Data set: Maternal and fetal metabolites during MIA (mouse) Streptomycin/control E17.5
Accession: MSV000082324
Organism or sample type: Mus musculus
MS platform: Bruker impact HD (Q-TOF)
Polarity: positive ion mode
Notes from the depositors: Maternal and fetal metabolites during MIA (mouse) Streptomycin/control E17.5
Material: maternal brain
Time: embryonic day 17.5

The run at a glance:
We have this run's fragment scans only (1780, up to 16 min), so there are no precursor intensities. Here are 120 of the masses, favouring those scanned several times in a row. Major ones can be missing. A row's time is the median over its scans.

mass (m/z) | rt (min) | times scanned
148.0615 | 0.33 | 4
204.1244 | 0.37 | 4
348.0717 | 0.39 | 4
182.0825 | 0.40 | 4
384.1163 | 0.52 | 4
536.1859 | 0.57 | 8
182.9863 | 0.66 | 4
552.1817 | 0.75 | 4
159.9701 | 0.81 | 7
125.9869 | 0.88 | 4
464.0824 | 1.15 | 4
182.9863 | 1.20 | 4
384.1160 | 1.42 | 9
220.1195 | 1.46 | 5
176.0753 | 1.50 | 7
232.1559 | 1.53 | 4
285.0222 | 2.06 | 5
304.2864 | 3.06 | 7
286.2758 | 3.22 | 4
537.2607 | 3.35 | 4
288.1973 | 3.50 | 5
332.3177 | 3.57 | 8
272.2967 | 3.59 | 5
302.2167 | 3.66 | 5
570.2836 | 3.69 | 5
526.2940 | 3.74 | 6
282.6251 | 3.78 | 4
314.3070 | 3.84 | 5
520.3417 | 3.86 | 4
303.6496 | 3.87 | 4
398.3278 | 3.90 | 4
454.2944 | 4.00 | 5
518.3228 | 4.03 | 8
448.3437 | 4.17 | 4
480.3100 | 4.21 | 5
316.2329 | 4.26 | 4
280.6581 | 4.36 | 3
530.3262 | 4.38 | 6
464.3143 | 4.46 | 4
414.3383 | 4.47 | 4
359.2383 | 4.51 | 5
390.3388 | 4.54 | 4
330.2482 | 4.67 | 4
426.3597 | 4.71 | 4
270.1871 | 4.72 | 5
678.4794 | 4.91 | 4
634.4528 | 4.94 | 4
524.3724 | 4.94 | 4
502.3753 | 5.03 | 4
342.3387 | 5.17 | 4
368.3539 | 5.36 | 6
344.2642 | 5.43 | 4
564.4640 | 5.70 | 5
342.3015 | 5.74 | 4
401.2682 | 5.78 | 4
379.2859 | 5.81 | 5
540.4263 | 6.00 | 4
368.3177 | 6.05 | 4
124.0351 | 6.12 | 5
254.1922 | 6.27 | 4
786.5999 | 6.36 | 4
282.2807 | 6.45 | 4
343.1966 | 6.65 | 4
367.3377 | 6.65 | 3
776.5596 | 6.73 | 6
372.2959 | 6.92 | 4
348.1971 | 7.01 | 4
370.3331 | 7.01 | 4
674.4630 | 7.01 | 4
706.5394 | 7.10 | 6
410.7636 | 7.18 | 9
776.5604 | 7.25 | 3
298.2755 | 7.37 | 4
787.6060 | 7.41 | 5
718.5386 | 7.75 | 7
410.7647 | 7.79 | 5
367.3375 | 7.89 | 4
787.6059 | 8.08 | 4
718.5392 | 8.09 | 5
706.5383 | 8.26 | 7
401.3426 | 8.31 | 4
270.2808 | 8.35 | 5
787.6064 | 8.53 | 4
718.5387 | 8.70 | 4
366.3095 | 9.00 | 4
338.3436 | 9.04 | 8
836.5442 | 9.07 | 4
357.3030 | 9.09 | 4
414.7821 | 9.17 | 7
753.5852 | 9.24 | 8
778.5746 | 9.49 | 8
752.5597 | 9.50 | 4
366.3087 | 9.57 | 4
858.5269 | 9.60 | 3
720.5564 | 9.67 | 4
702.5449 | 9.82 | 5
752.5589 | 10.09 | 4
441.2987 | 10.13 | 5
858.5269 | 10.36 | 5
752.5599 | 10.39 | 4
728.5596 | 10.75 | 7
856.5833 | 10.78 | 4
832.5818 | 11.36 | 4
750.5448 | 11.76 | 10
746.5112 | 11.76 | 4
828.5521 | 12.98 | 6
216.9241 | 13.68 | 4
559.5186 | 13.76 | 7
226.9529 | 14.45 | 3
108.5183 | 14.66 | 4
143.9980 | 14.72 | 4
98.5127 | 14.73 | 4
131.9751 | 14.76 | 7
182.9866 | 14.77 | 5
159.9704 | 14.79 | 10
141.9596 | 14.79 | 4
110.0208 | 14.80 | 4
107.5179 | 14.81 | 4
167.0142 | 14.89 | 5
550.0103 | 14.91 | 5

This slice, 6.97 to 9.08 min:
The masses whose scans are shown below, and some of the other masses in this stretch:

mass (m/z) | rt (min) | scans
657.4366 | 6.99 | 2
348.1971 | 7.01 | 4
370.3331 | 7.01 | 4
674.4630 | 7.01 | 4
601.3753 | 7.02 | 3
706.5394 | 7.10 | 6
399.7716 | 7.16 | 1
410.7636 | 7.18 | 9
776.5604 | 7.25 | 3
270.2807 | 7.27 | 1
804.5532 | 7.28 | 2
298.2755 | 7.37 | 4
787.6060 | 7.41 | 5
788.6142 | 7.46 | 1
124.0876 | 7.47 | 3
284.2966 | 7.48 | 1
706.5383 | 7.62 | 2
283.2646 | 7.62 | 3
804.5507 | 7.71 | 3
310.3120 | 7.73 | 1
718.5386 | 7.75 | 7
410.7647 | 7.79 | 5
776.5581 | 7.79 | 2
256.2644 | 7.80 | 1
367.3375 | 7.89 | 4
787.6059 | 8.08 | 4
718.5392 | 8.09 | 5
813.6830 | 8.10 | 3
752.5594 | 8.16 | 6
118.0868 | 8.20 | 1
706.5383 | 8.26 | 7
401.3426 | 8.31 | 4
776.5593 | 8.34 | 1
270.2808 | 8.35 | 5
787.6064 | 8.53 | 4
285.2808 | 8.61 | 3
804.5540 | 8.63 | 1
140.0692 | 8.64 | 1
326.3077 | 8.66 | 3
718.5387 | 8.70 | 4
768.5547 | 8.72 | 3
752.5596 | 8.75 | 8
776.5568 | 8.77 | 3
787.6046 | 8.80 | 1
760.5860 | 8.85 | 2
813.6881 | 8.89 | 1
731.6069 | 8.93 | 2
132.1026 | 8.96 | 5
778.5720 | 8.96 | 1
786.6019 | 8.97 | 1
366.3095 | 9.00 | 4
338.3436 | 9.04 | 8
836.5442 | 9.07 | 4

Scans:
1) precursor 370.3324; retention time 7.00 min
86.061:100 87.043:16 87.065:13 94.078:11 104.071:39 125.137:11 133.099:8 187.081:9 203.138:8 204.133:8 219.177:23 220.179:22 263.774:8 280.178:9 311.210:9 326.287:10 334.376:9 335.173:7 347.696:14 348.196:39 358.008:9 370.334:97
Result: The ion is C22H44NO3+.
Fragment ions: 370.334 C22H44NO3+ (precursor); 104.071 C4H10NO2+; 86.061 C4H8NO+

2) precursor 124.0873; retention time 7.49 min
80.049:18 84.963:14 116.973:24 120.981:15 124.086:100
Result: The ion is C6H10N3+. This scan alone may not settle the call.

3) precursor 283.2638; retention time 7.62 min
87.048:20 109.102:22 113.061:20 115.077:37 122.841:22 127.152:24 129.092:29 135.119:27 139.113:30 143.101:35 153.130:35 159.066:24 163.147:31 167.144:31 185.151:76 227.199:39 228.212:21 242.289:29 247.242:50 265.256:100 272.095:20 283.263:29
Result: The ion is C18H35O2+. Some main peaks are unassigned, so the spectrum may be mixed.

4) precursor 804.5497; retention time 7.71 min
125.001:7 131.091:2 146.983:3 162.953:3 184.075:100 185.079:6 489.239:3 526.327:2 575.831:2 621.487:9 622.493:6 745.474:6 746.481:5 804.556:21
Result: Likely the lipid PC 38:7 (C46H78NO8P, [M+H]+). This scan alone may not settle the call.
Fragment ions: 804.556 C46H79NO8P+ (precursor); 746.481 C42H69NO8P+ (C4H10 lost); 184.075 C12H10NO+

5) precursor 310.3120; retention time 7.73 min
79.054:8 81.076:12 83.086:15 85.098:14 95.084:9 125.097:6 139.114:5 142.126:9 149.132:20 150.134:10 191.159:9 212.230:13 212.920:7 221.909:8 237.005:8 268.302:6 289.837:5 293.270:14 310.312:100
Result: Ion formula probably C20H40NO+. This scan alone may not settle the call.

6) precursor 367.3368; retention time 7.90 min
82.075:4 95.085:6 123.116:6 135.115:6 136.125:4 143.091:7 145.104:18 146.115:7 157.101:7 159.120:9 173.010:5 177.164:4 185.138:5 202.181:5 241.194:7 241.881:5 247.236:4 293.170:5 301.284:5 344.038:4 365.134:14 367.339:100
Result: The ion is C27H43+. This scan alone may not settle the call.

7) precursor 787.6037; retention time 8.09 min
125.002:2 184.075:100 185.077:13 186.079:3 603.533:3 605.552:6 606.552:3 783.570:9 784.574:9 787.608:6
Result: The ion is C44H85NO8P+. What was isolated is the M+1 isotope of that ion.

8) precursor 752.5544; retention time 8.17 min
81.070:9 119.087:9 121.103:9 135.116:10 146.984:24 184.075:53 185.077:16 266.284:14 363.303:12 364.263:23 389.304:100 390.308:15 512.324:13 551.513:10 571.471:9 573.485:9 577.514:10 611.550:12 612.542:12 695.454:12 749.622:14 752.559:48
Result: By mass alone: 81.070 C6H9+. Formula: undetermined. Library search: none.

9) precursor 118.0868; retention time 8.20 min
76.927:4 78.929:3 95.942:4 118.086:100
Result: Ion formula probably C5H12NO2+.

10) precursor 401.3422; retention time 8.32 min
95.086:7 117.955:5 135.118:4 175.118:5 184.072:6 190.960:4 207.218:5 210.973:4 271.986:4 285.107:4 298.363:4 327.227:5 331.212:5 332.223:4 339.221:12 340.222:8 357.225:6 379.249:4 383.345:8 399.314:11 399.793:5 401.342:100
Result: By mass alone: 135.118 C10H15+, 95.086 C7H11+. Formula: undetermined. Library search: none.

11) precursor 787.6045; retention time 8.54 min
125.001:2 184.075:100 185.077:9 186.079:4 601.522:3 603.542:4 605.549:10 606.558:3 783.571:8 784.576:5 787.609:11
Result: The ion is C44H85NO8P+. What was isolated is the M+1 isotope of that ion.

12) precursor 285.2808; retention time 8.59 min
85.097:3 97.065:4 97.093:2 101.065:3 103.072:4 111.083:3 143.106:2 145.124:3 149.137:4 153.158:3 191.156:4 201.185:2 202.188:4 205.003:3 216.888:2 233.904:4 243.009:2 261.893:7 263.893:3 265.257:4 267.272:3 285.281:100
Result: Ion formula probably C18H37O2+. This scan alone may not settle the call.

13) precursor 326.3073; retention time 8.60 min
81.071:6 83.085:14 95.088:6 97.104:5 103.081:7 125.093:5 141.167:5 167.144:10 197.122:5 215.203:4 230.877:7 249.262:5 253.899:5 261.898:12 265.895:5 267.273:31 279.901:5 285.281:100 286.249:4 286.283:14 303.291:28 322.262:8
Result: Ion formula probably C20H40NO2+. This scan alone may not settle the call.

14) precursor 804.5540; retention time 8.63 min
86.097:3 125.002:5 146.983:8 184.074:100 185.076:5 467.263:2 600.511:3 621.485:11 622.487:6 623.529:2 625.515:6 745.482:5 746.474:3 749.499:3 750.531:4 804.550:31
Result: [M+H]+ of PC 38:7, C46H78NO8P.
Fragment ions: 804.550 C46H79NO8P+ (precursor); 745.482 C43H70O8P+ (C3H9N lost); 621.485 C34H70O7P+; 184.074 C5H15NO4P+

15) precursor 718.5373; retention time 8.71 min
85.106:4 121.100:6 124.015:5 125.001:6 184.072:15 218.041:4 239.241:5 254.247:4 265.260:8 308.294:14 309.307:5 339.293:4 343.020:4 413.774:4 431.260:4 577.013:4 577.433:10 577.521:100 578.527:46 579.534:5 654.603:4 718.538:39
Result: The ion is C39H77NO8P+.
Fragment ions: 718.538 C39H77NO8P+ (precursor); 578.527 C33H73NO4P+; 577.521 C37H69O4+; 308.294 C20H38NO+; 125.001 C2H6O4P+

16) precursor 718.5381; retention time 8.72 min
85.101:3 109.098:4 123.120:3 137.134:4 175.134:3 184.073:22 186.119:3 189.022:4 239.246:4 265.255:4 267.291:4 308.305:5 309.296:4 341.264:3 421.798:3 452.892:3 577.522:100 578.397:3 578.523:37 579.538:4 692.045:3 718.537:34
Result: The ion is C39H77NO8P+.
Fragment ions: 718.537 C39H77NO8P+ (precursor); 579.538 C37H71O4+; 577.522 C37H69O4+; 184.073 C5H15NO4P+

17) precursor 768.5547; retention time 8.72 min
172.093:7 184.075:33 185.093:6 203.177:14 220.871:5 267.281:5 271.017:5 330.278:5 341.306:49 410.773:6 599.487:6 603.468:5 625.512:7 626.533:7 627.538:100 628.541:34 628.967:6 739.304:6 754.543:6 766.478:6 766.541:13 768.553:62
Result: The ion is C43H79NO8P+.
Fragment ions: 768.553 C43H79NO8P+ (precursor); 754.543 C42H77NO8P+ (CH2 lost); 627.538 C41H71O4+; 341.306 C21H41O3+; 271.017 C14H8O4P+; 184.075 C12H10NO+

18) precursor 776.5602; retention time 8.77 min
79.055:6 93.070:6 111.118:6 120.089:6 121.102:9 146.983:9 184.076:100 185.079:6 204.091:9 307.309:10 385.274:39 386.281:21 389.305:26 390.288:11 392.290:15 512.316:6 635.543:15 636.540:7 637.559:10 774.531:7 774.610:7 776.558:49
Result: The ion is C45H79NO7P+.
Fragment ions: 776.558 C45H79NO7P+ (precursor); 637.559 C43H73O3+; 635.543 C43H71O3+; 512.316 C27H47NO6P+; 389.305 C25H41O3+; 386.281 C25H38O3+•; 184.076 C12H10NO+; 121.102 C9H13+; 111.118 C8H15+; 93.070 C7H9+; 79.055 C6H7+

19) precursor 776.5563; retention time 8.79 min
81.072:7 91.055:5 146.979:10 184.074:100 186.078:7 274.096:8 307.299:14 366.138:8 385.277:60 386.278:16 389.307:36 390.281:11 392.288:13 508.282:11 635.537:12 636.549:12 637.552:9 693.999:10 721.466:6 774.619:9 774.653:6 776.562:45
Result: Ion formula probably C45H79NO7P+.
Fragment ions: 776.562 C45H79NO7P+ (precursor); 636.549 C39H75NO3P+; 508.282 C27H43NO6P+; 390.281 C27H36NO+; 389.307 C25H41O3+; 385.277 C28H35N+•; 307.299 C21H39O+; 184.074 C5H15NO4P+; 91.055 C7H7+

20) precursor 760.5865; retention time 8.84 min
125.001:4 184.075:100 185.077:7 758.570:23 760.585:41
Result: phosphatidylcholine; PC 34:1; C42H82NO8P; [M+H]+.
Fragment ions: 760.585 C42H83NO8P+ (precursor); 184.075 C5H15NO4P+

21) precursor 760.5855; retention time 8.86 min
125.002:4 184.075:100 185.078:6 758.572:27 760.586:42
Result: The ion is C42H83NO8P+. This scan alone may not settle the call.

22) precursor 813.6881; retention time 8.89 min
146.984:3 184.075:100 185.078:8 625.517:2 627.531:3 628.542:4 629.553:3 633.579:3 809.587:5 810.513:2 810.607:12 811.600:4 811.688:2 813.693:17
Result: Ion C47H94N2O6P+, likely [M+H]+ of C47H93N2O6P; structure open. Likely class: Sphingolipids.
Fragment ions: 813.693 C47H94N2O6P+ (precursor); 628.542 C37H75NO4P+; 184.075 C5H15NO4P+

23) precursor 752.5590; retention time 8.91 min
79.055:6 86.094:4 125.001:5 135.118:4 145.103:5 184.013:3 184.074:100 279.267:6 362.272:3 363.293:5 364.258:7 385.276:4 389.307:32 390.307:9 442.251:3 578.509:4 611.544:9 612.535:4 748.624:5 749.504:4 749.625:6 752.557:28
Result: Ion formula probably C43H79NO7P+.
Fragment ions: 752.557 C43H79NO7P+ (precursor); 611.544 C41H71O3+; 389.307 C25H41O3+; 184.074 C5H15NO4P+; 79.055 C6H7+

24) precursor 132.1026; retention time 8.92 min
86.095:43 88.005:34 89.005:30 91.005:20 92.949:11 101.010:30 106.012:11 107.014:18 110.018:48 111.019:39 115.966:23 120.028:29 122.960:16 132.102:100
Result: The ion is C6H14NO2+. This scan alone may not settle the call.

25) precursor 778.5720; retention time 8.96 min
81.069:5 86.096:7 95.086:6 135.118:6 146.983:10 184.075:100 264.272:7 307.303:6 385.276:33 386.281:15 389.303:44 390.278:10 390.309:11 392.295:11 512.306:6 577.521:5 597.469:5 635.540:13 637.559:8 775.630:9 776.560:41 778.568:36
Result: By mass alone: 135.118 C10H15+, 95.086 C7H11+, 86.096 C5H12N+. Formula: undetermined. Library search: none.

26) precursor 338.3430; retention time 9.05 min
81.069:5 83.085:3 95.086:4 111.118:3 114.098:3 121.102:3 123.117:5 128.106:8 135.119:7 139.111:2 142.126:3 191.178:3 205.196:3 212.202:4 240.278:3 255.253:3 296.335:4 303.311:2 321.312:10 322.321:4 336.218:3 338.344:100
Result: The ion is C22H44NO+.

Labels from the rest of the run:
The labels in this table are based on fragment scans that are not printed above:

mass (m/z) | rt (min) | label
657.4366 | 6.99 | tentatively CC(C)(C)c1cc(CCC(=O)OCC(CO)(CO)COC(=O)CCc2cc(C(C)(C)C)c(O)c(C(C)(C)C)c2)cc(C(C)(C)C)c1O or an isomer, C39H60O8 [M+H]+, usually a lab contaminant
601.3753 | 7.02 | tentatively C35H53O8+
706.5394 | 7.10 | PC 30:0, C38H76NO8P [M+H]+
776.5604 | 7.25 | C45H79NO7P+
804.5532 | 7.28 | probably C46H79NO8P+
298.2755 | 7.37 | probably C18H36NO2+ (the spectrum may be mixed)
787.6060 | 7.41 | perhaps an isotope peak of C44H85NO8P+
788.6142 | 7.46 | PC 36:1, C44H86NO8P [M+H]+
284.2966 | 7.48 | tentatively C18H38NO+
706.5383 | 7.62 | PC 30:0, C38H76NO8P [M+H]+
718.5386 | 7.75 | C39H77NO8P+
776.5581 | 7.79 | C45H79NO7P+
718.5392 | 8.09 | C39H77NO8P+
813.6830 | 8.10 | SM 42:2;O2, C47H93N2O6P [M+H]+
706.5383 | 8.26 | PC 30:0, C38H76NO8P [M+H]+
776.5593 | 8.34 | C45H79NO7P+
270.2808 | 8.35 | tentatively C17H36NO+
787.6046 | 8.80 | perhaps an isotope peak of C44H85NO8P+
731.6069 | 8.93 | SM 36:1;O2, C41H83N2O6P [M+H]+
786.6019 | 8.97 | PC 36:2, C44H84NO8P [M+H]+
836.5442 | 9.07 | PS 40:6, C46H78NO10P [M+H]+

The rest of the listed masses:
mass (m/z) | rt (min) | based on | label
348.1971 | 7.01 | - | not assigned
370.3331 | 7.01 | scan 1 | C22H44NO3+
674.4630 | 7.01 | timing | probably [M+NH4]+ of the molecule that gives 657.4366 (C39H60O8), usually a lab contaminant
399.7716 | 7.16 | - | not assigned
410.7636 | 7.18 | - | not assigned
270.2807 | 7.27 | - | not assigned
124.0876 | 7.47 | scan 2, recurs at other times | probably C6H10N3+ (perhaps background, or a peak's tail)
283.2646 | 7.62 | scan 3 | probably C18H35O2+ (the spectrum may be mixed)
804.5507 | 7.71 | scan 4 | likely PC 38:7, C46H78NO8P [M+H]+
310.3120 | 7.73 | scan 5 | tentatively C20H40NO+
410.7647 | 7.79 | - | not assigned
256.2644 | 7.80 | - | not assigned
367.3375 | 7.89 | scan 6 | probably C27H43+
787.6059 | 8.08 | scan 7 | perhaps an isotope peak of C44H85NO8P+
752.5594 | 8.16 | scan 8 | not assigned
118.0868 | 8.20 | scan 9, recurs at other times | tentatively C5H12NO2+ (perhaps background, or a peak's tail)
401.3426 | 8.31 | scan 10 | not assigned
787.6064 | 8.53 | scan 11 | perhaps an isotope peak of C44H85NO8P+
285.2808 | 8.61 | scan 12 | tentatively C18H37O2+
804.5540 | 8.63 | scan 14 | PC 38:7, C46H78NO8P [M+H]+
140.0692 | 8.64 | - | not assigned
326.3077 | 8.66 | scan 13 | tentatively C20H40NO2+
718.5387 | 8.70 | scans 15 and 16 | C39H77NO8P+
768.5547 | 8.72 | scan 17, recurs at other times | C43H79NO8P+ (perhaps background, or a peak's tail)
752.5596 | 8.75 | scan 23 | tentatively C43H79NO7P+
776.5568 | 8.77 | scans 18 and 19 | C45H79NO7P+
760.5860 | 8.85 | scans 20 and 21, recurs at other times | PC 34:1, C42H82NO8P [M+H]+ (perhaps background, or a peak's tail)
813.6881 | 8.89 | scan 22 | probably C47H93N2O6P [M+H]+
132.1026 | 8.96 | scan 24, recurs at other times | probably C6H14NO2+ (perhaps background, or a peak's tail)
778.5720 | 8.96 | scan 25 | not assigned
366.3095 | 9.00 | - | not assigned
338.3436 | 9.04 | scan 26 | probably C22H44NO+

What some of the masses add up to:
- At 6.99 min, 2 masses probably come from one molecule, tentatively CC(C)(C)c1cc(CCC(=O)OCC(CO)(CO)COC(=O)CCc2cc(C(C)(C)C)c(O)c(C(C)(C)C)c2)cc(C(C)(C)C)c1O or an isomer (C39H60O8), usually a lab contaminant: 657.4366 [M+H]+ and 674.4630 [M+NH4]+.